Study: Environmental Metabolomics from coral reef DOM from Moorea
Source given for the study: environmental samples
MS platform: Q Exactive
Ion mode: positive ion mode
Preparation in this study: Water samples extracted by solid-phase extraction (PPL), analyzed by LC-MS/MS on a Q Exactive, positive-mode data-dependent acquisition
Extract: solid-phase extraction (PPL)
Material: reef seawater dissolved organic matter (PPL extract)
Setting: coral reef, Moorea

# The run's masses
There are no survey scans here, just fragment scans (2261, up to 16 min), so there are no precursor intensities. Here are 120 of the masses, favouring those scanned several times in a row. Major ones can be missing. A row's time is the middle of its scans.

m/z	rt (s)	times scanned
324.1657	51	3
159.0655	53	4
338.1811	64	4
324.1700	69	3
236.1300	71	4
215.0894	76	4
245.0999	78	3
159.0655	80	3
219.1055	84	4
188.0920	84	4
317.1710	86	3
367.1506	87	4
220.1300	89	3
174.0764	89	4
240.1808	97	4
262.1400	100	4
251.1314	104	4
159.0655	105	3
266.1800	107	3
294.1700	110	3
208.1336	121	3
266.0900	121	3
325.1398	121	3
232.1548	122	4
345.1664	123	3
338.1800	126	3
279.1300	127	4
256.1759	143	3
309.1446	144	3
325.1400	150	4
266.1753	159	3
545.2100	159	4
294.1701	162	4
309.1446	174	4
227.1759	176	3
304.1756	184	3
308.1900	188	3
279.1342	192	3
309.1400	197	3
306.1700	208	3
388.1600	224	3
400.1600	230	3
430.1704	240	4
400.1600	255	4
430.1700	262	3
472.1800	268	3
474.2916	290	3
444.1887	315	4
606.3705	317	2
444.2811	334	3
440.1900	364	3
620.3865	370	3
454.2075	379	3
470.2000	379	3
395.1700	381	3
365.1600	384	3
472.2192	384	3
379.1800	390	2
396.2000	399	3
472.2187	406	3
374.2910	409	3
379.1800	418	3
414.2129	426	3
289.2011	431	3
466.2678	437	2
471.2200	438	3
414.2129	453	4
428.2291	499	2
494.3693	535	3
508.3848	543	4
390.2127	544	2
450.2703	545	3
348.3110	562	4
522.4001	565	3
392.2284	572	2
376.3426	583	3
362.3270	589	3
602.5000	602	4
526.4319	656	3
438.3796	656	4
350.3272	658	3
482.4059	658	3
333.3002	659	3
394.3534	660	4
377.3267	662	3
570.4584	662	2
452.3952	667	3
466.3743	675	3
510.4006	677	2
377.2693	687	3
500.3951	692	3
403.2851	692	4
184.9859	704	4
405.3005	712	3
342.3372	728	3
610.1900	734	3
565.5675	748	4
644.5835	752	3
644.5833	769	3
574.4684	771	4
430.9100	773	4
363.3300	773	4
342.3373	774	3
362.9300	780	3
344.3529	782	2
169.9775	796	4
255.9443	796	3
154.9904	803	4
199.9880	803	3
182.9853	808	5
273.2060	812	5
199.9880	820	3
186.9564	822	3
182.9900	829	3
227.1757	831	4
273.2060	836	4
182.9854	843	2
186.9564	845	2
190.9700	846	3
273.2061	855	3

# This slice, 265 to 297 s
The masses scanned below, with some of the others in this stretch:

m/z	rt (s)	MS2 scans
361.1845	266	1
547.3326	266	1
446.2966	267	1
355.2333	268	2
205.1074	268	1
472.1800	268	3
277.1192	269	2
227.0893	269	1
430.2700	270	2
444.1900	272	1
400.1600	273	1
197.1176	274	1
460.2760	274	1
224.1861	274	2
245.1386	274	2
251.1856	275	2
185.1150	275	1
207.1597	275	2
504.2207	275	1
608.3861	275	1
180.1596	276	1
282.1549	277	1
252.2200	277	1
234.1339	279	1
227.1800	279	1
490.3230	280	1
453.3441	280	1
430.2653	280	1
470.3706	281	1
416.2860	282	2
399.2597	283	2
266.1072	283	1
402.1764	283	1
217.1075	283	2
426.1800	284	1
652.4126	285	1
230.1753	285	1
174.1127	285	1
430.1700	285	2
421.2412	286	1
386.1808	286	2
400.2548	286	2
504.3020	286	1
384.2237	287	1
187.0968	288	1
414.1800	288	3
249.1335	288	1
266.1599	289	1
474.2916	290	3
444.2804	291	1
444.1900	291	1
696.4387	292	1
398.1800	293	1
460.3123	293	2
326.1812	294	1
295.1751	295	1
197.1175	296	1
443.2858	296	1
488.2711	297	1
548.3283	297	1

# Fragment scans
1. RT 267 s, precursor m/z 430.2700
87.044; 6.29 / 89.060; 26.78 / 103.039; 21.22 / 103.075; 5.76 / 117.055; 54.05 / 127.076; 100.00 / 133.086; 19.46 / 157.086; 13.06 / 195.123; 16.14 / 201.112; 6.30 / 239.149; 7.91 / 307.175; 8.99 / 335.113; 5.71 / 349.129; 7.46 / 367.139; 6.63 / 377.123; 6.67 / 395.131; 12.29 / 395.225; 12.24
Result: Low-mass fragments fit 157.086 C8H13O3+, 133.086 C6H13O3+, 127.076 C7H11O2+, 117.055 C5H9O3+, 103.075 C5H11O2+, 103.039 C4H7O3+, 89.060 C4H9O2+, 87.044 C4H7O2+. Possible markers: 133.086 (polyethylene glycol unit), 89.060 (polyethylene glycol unit). No formula scored well. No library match.

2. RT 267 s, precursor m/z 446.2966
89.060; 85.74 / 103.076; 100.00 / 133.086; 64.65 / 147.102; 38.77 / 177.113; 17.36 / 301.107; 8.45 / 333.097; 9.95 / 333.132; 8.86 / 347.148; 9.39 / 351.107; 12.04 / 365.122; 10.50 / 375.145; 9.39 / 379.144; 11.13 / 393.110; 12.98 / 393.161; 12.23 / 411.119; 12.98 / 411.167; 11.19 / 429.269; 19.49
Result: C19H44NO10+; most likely C19H40O10 as [M+NH4]+. No structure assigned. (p = 0.98). Likely class: Organooxygen compounds.
Chance of each structure for C19H40O10 [M+NH4]+:
- 25% nonaethylene glycol monomethyl ether, COCCOCCOCCOCCOCCOCCOCCOCCOCCO
- 75% not listed
Fragment ions:
- 89.060 C4H9O2+
- 103.076 C5H11O2+
- 133.086 C6H13O3+
- 147.102 C7H15O3+
- 177.113 C8H17O4+
- 429.269 C19H41O10+

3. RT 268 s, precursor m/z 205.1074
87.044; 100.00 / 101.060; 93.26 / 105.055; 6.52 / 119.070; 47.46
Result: Composition C9H17O5+; not identified further. (p = 1.00).
Fragment ions:
- 87.044 C4H7O2+
- 101.060 C5H9O2+
- 105.055 C4H9O3+
- 119.070 C5H11O3+

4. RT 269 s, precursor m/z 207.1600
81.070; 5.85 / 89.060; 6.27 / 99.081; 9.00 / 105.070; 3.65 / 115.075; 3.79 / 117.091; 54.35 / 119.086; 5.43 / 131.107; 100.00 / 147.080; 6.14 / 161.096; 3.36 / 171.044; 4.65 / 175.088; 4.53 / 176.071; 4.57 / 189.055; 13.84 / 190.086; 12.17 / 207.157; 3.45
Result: C10H23O4+; most likely C10H22O4 as [M+H]+. No structure assigned. (p = 0.96). Likely class: Organooxygen compounds.
Fragment ions:
- 81.070 C6H9+
- 89.060 C4H9O2+
- 99.081 C6H11O+
- 117.091 C6H13O2+
- 119.086 C9H11+
- 131.107 C7H15O2+
- 207.157 C10H23O4+ (precursor)

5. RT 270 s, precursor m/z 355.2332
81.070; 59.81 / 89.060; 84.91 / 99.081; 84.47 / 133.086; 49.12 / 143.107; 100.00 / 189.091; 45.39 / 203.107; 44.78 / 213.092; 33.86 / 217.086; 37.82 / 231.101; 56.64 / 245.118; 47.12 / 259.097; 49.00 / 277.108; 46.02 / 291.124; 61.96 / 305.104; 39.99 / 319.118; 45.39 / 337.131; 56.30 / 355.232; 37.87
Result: C16H35O8+; most likely C16H34O8 as [M+H]+. No structure assigned. (p = 0.82).
Fragment ions:
- 81.070 C6H9+
- 89.060 C4H9O2+
- 99.081 C6H11O+
- 133.086 C6H13O3+
- 143.107 C8H15O2+
- 189.091 C12H13O2+
- 355.232 C16H35O8+ (precursor)

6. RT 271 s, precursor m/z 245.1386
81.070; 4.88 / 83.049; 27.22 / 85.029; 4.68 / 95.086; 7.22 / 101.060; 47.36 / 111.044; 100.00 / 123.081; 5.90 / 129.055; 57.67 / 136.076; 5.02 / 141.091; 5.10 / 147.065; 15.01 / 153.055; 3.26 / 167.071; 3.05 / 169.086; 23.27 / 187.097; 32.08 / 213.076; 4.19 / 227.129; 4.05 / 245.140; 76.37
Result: Composition C12H21O5+; not identified further. (p = 0.99).
Fragment ions:
- 81.070 C6H9+
- 83.049 C5H7O+
- 85.029 C4H5O2+
- 95.086 C7H11+
- 101.060 C5H9O2+
- 111.044 C6H7O2+
- 123.081 C8H11O+
- 129.055 C6H9O3+
- 141.091 C8H13O2+
- 147.065 C6H11O4+
- 169.086 C9H13O3+
- 187.097 C9H15O4+
- 227.129 C12H19O4+
- 245.140 C12H21O5+ (precursor)

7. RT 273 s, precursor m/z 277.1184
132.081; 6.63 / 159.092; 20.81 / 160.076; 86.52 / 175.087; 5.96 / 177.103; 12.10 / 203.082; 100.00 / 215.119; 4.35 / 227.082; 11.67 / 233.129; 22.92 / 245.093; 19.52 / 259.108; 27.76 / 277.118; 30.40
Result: C14H17N2O4+; most likely C14H16N2O4 as [M+H]+. No structure assigned. (p = 0.98). Likely class: Indoles and derivatives.
Chance of each structure for C14H16N2O4 [M+H]+:
- 15% COC(=O)CC(=O)NCCc1c[nH]c2ccc(O)cc12 (in silico)
- 4% Bufobutanoic Acid, O=C(O)CCC(=O)NCCc1c[nH]c2ccc(O)cc12
- 81% not listed
Fragment ions:
- 132.081 C9H10N+
- 159.092 C10H11N2+
- 160.076 C10H10NO+
- 175.087 C10H11N2O+
- 177.103 C10H13N2O+
- 203.082 C11H11N2O2+
- 215.119 C13H15N2O+
- 227.082 C13H11N2O2+
- 233.129 C13H17N2O2+
- 245.093 C13H13N2O3+
- 259.108 C14H15N2O3+
- 277.118 C14H17N2O4+ (precursor)

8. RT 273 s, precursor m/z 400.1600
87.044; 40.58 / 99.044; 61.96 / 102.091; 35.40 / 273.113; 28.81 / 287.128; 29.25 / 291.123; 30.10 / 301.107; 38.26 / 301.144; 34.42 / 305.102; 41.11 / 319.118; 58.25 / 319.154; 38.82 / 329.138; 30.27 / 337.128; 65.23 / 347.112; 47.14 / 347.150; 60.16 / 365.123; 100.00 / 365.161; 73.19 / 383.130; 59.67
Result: Composition C18H26NO9+; not identified further. (p = 0.91).
Fragment ions:
- 87.044 C4H7O2+
- 99.044 C5H7O2+
- 273.113 C16H17O4+
- 287.128 C17H19O4+
- 291.123 C16H19O5+
- 301.107 C17H17O5+
- 305.102 C16H17O6+
- 319.118 C17H19O6+
- 337.128 C17H21O7+
- 347.112 C18H19O7+
- 365.123 C18H21O8+

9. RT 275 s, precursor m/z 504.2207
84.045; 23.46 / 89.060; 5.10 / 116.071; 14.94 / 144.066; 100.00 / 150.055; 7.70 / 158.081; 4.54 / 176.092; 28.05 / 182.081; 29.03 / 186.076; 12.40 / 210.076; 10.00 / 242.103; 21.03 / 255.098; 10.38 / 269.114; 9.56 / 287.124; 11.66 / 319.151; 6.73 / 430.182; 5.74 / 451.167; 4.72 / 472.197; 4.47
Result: Low-mass fragments fit 144.066 C6H10NO3+, 116.071 C5H10NO2+, 89.060 C4H9O2+, 84.045 C4H6NO+. Possible markers: 84.045 (glutamate or glutamine fragment). Tentative formulas, best first: C21H34N3O11+ 0.09. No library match.

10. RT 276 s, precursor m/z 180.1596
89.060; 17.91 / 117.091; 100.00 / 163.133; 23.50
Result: [M+NH4]+ of C8H18O3; best candidate, uncertain: Diethylene glycol diethyl ether, CCOCCOCCOCC. (p = 0.54).
Chance of each structure for C8H18O3 [M+NH4]+:
- 54% Diethylene glycol diethyl ether, CCOCCOCCOCC
- 11% 2,2-diethoxy-1-methoxypropane, CCOC(C)(COC)OCC
- 3% 1,1,2-triethoxyethane, CCOCC(OCC)OCC
- 3% 1,1-diethoxy-2-methoxypropane, CCOC(OCC)C(C)OC
- 29% not listed
Fragment ions:
- 89.060 C4H9O2+
- 117.091 C6H13O2+
- 163.133 C8H19O3+

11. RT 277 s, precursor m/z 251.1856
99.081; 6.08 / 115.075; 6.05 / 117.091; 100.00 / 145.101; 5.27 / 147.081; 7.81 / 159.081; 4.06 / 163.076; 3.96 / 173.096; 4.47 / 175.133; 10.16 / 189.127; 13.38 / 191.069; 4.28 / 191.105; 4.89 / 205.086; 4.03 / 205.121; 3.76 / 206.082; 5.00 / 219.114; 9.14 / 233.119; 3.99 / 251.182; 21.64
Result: C12H27O5+; most likely C12H26O5 as [M+H]+. No structure assigned. (p = 0.97). Likely class: Organooxygen compounds.
Fragment ions:
- 99.081 C6H11O+
- 115.075 C6H11O2+
- 117.091 C6H13O2+
- 175.133 C9H19O3+

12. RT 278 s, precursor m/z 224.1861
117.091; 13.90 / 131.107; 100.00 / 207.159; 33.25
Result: Comes out with scan 4, and the two masses fit one molecule, C10H22O4, as [M+H]+ there and [M+NH4]+ here. So this ion is probably C10H26NO4+.
Chance of each structure for C10H22O4 [M+NH4]+:
- 8% COCC(C)OCC(C)OCC(C)O
- 7% 3-[3-(3-methoxypropoxy)propoxy]propan-1-ol, COCCCOCCCOCCCO
- 7% 1-[1-(2-methoxypropoxy)propan-2-yloxy]propan-2-ol, COC(C)COCC(C)OCC(C)O
- 3% 1-[2-(2-methoxypropoxy)propoxy]propan-2-ol, COC(C)COC(C)COCC(C)O
- 75% not listed
Fragment ions:
- 117.091 C6H13O2+
- 131.107 C7H15O2+
- 207.159 C10H23O4+

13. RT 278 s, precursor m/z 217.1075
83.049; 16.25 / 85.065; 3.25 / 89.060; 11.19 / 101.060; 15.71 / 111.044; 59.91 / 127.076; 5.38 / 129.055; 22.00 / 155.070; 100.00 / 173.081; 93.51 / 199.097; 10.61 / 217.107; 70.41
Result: Composition C10H17O5+; not identified further. (p = 0.99).
Fragment ions:
- 83.049 C5H7O+
- 89.060 C4H9O2+
- 101.060 C5H9O2+
- 111.044 C6H7O2+
- 127.076 C7H11O2+
- 129.055 C6H9O3+
- 155.070 C8H11O3+
- 173.081 C8H13O4+
- 199.097 C10H15O4+
- 217.107 C10H17O5+ (precursor)

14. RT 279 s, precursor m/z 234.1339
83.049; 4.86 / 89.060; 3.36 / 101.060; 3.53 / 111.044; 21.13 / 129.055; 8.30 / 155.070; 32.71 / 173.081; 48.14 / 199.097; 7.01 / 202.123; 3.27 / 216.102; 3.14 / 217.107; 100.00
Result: Composition C10H20NO5+; not identified further. (p = 1.00).
Fragment ions:
- 83.049 C5H7O+
- 111.044 C6H7O2+
- 129.055 C6H9O3+
- 155.070 C8H11O3+
- 173.081 C8H13O4+
- 199.097 C10H15O4+
- 217.107 C10H17O5+

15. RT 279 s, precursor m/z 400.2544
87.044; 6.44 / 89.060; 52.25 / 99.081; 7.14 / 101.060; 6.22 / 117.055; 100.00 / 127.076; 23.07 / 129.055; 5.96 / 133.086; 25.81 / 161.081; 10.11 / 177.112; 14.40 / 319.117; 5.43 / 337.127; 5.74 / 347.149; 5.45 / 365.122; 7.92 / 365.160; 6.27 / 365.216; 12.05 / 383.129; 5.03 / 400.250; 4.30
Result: C17H38NO9+; most likely C17H34O9 as [M+NH4]+. No structure assigned. (p = 0.97).
Chance of each structure for C17H34O9 [M+NH4]+:
- 19% CCOC(=O)CCOCCOCCOCCOCCOCCOCCO
- 5% CCOCCOCCOCCOCCOCCOCCOCC(=O)OC
- 76% not listed
Fragment ions:
- 87.044 C4H7O2+
- 89.060 C4H9O2+
- 99.081 C6H11O+
- 101.060 C5H9O2+
- 117.055 C5H9O3+
- 127.076 C7H11O2+
- 129.055 C6H9O3+
- 133.086 C6H13O3+
- 161.081 C7H13O4+
- 177.112 C8H17O4+
- 365.216 C17H33O8+
- 400.250 C17H38NO9+ (precursor)

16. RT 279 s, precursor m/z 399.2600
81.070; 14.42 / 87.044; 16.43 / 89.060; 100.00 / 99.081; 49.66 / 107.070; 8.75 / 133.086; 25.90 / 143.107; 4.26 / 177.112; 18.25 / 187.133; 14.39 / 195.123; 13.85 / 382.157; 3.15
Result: C18H39O9+; most likely C18H38O9 as [M+H]+. No structure assigned. (p = 0.94).
Fragment ions:
- 81.070 C6H9+
- 87.044 C4H7O2+
- 89.060 C4H9O2+
- 99.081 C6H11O+
- 107.070 C4H11O3+
- 133.086 C6H13O3+
- 143.107 C8H15O2+
- 177.112 C8H17O4+
- 187.133 C10H19O3+
- 195.123 C8H19O5+

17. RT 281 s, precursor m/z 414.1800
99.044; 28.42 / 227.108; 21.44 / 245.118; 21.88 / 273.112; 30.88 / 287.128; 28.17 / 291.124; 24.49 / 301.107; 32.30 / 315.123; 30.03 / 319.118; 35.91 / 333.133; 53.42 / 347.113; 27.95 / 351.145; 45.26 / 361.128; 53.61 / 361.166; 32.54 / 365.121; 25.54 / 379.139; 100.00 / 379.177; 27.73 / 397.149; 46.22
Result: Reads as metal adduct ion. (p = 0.74)

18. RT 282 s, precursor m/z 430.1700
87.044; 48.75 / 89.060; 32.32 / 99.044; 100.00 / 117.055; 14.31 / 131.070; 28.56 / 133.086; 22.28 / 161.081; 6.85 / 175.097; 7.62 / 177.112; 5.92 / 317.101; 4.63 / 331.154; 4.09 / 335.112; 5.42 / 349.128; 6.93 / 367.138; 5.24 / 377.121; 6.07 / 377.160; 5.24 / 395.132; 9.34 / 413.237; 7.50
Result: C19H28NO10+; most likely C19H24O10 as [M+NH4]+. No structure assigned. (p = 0.98).
Fragment ions:
- 87.044 C4H7O2+
- 89.060 C4H9O2+
- 99.044 C5H7O2+
- 117.055 C5H9O3+
- 131.070 C6H11O3+
- 133.086 C6H13O3+
- 161.081 C7H13O4+
- 175.097 C8H15O4+
- 177.112 C8H17O4+
- 317.101 C17H17O6+
- 335.112 C17H19O7+
- 349.128 C18H21O7+
- 367.138 C18H23O8+

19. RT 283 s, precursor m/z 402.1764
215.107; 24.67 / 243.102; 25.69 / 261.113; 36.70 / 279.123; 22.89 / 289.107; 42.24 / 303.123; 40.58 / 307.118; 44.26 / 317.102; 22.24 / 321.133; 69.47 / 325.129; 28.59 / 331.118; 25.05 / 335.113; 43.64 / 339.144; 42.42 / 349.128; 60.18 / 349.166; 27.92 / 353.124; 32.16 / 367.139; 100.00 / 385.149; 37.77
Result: C18H28NO9+; most likely C18H24O9 as [M+NH4]+. No structure assigned. (p = 0.98).
Fragment ions:
- 215.107 C14H15O2+
- 243.102 C15H15O3+
- 261.113 C15H17O4+
- 279.123 C15H19O5+
- 289.107 C16H17O5+
- 303.123 C17H19O5+
- 307.118 C16H19O6+
- 317.102 C17H17O6+
- 321.133 C17H21O6+
- 325.129 C16H21O7+
- 331.118 C18H19O6+
- 335.113 C17H19O7+
- 339.144 C17H23O7+
- 349.128 C18H21O7+
- 353.124 C17H21O8+
- 367.139 C18H23O8+
- 385.149 C18H25O9+

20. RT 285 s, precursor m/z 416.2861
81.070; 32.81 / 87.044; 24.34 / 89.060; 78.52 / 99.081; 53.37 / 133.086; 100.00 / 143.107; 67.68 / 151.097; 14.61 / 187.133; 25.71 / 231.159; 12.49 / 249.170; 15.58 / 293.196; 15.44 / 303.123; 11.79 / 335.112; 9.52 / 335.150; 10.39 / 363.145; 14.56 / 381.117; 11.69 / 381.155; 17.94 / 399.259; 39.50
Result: Elutes with scan 16, and together they fit one molecule, C18H38O9, as [M+H]+ there and [M+NH4]+ here. The ion is then C18H42NO9+.
Fragment ions:
- 81.070 C6H9+
- 87.044 C4H7O2+
- 89.060 C4H9O2+
- 99.081 C6H11O+
- 133.086 C6H13O3+
- 143.107 C8H15O2+
- 151.097 C6H15O4+
- 187.133 C10H19O3+
- 399.259 C18H39O9+

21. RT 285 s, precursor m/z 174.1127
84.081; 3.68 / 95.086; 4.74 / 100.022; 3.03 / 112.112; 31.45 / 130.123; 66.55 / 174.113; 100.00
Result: Composition C8H16NO3+; not identified further. Possibly formed in the source. (p = 1.00).
Fragment ions:
- 84.081 C5H10N+
- 95.086 C7H11+
- 112.112 C7H14N+
- 130.123 C7H16NO+
- 174.113 C8H16NO3+ (precursor)

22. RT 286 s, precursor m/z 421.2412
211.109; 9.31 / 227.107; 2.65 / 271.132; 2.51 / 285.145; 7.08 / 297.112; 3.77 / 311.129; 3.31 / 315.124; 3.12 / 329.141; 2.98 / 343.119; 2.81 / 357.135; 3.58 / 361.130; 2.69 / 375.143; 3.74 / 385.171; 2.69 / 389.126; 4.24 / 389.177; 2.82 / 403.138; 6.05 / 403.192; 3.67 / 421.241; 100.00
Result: Comes out with scan 16, and the two masses fit one molecule, C18H38O9, as [M+H]+ there and [M+Na]+ here. That would make the ion C18H38NaO9+.

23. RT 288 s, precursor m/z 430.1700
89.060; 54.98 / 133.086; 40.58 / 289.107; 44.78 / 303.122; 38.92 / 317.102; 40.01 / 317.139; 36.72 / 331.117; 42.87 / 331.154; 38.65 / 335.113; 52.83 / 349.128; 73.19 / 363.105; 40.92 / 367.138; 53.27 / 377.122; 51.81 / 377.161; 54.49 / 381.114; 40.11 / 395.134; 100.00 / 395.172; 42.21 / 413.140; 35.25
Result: C19H28NO10+; most likely C19H24O10 as [M+NH4]+. No structure assigned. (p = 0.96).
Fragment ions:
- 89.060 C4H9O2+
- 133.086 C6H13O3+
- 289.107 C16H17O5+
- 303.122 C17H19O5+
- 317.102 C17H17O6+
- 317.139 C18H21O5+
- 331.117 C18H19O6+
- 335.113 C17H19O7+
- 349.128 C18H21O7+
- 367.138 C18H23O8+
- 377.122 C19H21O8+
- 395.134 C19H23O9+

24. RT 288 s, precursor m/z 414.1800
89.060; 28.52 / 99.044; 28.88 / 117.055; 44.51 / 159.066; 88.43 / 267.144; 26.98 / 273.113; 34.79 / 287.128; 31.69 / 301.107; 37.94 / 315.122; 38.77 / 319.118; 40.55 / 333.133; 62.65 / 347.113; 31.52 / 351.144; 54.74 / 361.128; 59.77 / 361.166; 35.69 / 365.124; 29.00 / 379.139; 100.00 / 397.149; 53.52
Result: Reads as metal adduct ion. This scan alone may not settle the call. (p = 0.73)

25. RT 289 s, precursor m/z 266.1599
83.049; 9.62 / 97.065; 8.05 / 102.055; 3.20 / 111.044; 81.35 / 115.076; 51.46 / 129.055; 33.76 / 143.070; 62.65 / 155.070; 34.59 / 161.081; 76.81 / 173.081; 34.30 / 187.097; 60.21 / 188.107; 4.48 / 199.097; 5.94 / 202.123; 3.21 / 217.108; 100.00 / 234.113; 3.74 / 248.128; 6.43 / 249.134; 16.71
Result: C11H24NO6+; most likely C11H20O6 as [M+NH4]+. No structure assigned. (p = 1.00).
Chance of each structure for C11H20O6 [M+NH4]+:
- 15% 6-O-[2-(2-hydroxyethoxy)ethyl] 1-O-methyl hexanedioate, COC(=O)CCCCC(=O)OCCOCCO (in silico)
- 3% O=C(O)CCCCCC(=O)OCCOCCO (in silico)
- 82% not listed
Fragment ions:
- 83.049 C5H7O+
- 97.065 C6H9O+
- 111.044 C6H7O2+
- 115.076 C6H11O2+
- 129.055 C6H9O3+
- 143.070 C7H11O3+
- 155.070 C8H11O3+
- 161.081 C7H13O4+
- 173.081 C8H13O4+
- 187.097 C9H15O4+
- 199.097 C10H15O4+
- 217.108 C10H17O5+
- 249.134 C11H21O6+

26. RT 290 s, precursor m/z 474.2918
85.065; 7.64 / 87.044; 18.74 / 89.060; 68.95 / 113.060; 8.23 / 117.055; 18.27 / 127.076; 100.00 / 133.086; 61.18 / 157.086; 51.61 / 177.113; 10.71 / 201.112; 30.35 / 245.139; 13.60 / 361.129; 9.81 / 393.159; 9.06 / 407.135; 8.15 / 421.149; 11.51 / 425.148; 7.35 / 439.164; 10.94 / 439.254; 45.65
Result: C20H44NO11+; most likely C20H40O11 as [M+NH4]+. No structure assigned. (p = 0.94).
Fragment ions:
- 85.065 C5H9O+
- 87.044 C4H7O2+
- 89.060 C4H9O2+
- 113.060 C6H9O2+
- 117.055 C5H9O3+
- 127.076 C7H11O2+
- 133.086 C6H13O3+
- 157.086 C8H13O3+
- 177.113 C8H17O4+
- 201.112 C10H17O4+
- 245.139 C12H21O5+
- 439.254 C20H39O10+

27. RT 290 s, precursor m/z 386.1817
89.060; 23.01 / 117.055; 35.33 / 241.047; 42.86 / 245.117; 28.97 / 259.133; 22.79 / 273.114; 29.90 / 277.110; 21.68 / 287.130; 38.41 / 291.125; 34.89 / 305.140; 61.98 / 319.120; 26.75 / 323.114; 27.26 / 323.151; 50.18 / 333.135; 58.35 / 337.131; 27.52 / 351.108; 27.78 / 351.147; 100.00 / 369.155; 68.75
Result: C18H28NO8+; most likely C18H24O8 as [M+NH4]+. No structure assigned. This scan alone may not settle the call. (p = 0.93).
Fragment ions:
- 89.060 C4H9O2+
- 117.055 C5H9O3+
- 245.117 C15H17O3+
- 259.133 C16H19O3+
- 287.130 C17H19O4+
- 305.140 C17H21O5+
- 323.114 C16H19O7+
- 333.135 C18H21O6+
- 369.155 C18H25O8+

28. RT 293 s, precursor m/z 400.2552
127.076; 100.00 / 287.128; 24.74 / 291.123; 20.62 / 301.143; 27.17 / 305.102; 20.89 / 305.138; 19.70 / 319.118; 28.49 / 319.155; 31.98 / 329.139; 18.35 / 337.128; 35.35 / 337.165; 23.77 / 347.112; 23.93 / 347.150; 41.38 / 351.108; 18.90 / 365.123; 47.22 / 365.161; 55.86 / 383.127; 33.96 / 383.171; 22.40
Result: Composition C17H38NO9+; not identified further. This scan alone may not settle the call. Much of the strong signal is not assigned to this ion.

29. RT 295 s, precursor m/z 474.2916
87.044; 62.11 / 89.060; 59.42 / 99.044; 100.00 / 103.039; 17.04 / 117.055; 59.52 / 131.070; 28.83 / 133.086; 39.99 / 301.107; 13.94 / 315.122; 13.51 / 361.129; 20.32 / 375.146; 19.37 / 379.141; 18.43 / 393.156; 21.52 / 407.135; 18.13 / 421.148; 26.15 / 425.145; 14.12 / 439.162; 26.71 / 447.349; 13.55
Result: C20H44NO11+; most likely C20H40O11 as [M+NH4]+. No structure assigned. (p = 0.93). Likely class: Organooxygen compounds. This scan alone may not settle the call.
Chance of each structure for C20H40O11 [M+NH4]+:
- 21% CC(=O)OCCOCCOCCOCCOCCOCCOCCOCCOCCO (in silico)
- 79% not listed
Fragment ions:
- 87.044 C4H7O2+
- 89.060 C4H9O2+
- 99.044 C5H7O2+
- 103.039 C4H7O3+
- 117.055 C5H9O3+
- 131.070 C6H11O3+
- 133.086 C6H13O3+

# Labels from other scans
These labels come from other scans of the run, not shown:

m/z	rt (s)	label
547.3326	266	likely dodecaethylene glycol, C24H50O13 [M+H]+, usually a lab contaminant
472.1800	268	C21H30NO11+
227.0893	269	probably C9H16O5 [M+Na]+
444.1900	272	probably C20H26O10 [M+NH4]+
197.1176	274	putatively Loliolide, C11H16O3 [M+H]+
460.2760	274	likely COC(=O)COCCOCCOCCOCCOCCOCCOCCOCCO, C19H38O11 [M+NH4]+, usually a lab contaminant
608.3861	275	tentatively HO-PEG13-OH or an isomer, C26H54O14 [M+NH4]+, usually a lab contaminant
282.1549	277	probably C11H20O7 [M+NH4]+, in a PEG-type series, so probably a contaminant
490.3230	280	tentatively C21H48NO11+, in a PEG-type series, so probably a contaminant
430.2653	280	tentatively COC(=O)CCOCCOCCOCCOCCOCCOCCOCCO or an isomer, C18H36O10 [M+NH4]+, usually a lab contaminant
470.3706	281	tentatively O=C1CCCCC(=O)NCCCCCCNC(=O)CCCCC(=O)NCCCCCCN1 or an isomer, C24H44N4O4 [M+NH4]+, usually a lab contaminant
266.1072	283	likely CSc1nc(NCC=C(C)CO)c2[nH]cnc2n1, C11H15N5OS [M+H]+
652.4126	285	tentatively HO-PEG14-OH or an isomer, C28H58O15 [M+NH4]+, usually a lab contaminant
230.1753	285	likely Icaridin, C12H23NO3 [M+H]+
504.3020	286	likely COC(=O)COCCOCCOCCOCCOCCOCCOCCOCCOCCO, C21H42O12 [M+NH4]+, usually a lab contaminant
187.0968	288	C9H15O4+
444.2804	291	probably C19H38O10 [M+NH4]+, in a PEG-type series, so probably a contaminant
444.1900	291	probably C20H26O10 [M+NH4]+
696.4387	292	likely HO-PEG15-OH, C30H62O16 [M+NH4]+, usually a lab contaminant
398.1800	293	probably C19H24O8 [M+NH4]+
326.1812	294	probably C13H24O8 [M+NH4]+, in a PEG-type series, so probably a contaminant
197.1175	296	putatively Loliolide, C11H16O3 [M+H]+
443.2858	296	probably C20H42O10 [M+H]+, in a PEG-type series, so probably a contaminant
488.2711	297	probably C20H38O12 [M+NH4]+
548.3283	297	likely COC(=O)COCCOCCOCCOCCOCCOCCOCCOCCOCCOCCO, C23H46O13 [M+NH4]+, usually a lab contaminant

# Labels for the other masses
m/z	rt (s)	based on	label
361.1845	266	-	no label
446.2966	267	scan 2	probably C19H40O10 [M+NH4]+, in a PEG-type series, so probably a contaminant
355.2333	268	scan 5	probably C16H34O8 [M+H]+, in a PEG-type series, so probably a contaminant
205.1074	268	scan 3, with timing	probably [M+H]+ of the molecule that gives 227.0893 (C9H16O5)
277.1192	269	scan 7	probably C14H16N2O4 [M+H]+
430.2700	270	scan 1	no label
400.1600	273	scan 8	C18H26NO9+
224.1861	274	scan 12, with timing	probably [M+NH4]+ of the molecule that gives 207.1597 (C10H22O4)
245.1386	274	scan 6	C12H21O5+
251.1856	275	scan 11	probably C12H26O5 [M+H]+
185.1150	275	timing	probably [M+Na]+ of the molecule that gives 180.1596 (tentatively Diethylene glycol diethyl ether), usually a lab contaminant
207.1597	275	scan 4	probably C10H22O4 [M+H]+
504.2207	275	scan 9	no label
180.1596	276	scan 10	tentatively Diethylene glycol diethyl ether, C8H18O3 [M+NH4]+, usually a lab contaminant
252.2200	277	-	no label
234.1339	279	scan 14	C10H20NO5+
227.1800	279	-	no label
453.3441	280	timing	probably [M+H]+ of the molecule that gives 470.3706 (tentatively O=C1CCCCC(=O)NCCCCCCNC(=O)CCCCC(=O)NCCCCCCN1 or an isomer), usually a lab contaminant
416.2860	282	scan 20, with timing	probably [M+NH4]+ of the molecule that gives 399.2597 (C18H38O9), in a PEG-type series, so probably a contaminant
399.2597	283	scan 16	probably C18H38O9 [M+H]+, in a PEG-type series, so probably a contaminant
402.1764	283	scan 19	probably C18H24O9 [M+NH4]+
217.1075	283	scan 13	C10H17O5+
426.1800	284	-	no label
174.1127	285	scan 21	C8H16NO3+
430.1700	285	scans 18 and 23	probably C19H24O10 [M+NH4]+
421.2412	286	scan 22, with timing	probably [M+Na]+ of the molecule that gives 399.2597 (C18H38O9), in a PEG-type series, so probably a contaminant
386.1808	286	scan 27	probably C18H24O8 [M+NH4]+
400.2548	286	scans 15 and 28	probably C17H34O9 [M+NH4]+, in a PEG-type series, so probably a contaminant
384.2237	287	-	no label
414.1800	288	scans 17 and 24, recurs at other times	probably a metal adduct ion (perhaps background, or a peak's tail)
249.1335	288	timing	probably [M+H]+ of the molecule that gives 266.1599 (C11H20O6)
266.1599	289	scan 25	probably C11H20O6 [M+NH4]+
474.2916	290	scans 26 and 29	probably C20H40O11 [M+NH4]+, in a PEG-type series, so probably a contaminant
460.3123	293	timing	probably [M+NH4]+ of the molecule that gives 443.2858 (C20H42O10), in a PEG-type series, so probably a contaminant
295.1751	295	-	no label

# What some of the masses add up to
- At 269 s, 2 masses probably come from one molecule, C9H16O5: 227.0893 [M+Na]+ and 205.1074 [M+H]+.
- At 275 s, 2 masses probably come from one molecule, C10H22O4: 207.1597 [M+H]+ and 224.1861 [M+NH4]+.
- At 276 s, 2 masses probably come from one molecule, tentatively Diethylene glycol diethyl ether (C8H18O3), usually a lab contaminant: 180.1596 [M+NH4]+ and 185.1150 [M+Na]+.
- At 281 s, 2 masses probably come from one molecule, tentatively O=C1CCCCC(=O)NCCCCCCNC(=O)CCCCC(=O)NCCCCCCN1 or an isomer (C24H44N4O4), usually a lab contaminant: 470.3706 [M+NH4]+ and 453.3441 [M+H]+.
- At 283 s, 3 masses probably come from one molecule, C18H38O9, in a PEG-type series, so probably a contaminant: 399.2597 [M+H]+, 421.2412 [M+Na]+ and 416.2860 [M+NH4]+.
- At 289 s, 2 masses probably come from one molecule, C11H20O6: 266.1599 [M+NH4]+ and 249.1335 [M+H]+.
- At 296 s, 2 masses probably come from one molecule, C20H42O10, in a PEG-type series, so probably a contaminant: 443.2858 [M+H]+ and 460.3123 [M+NH4]+.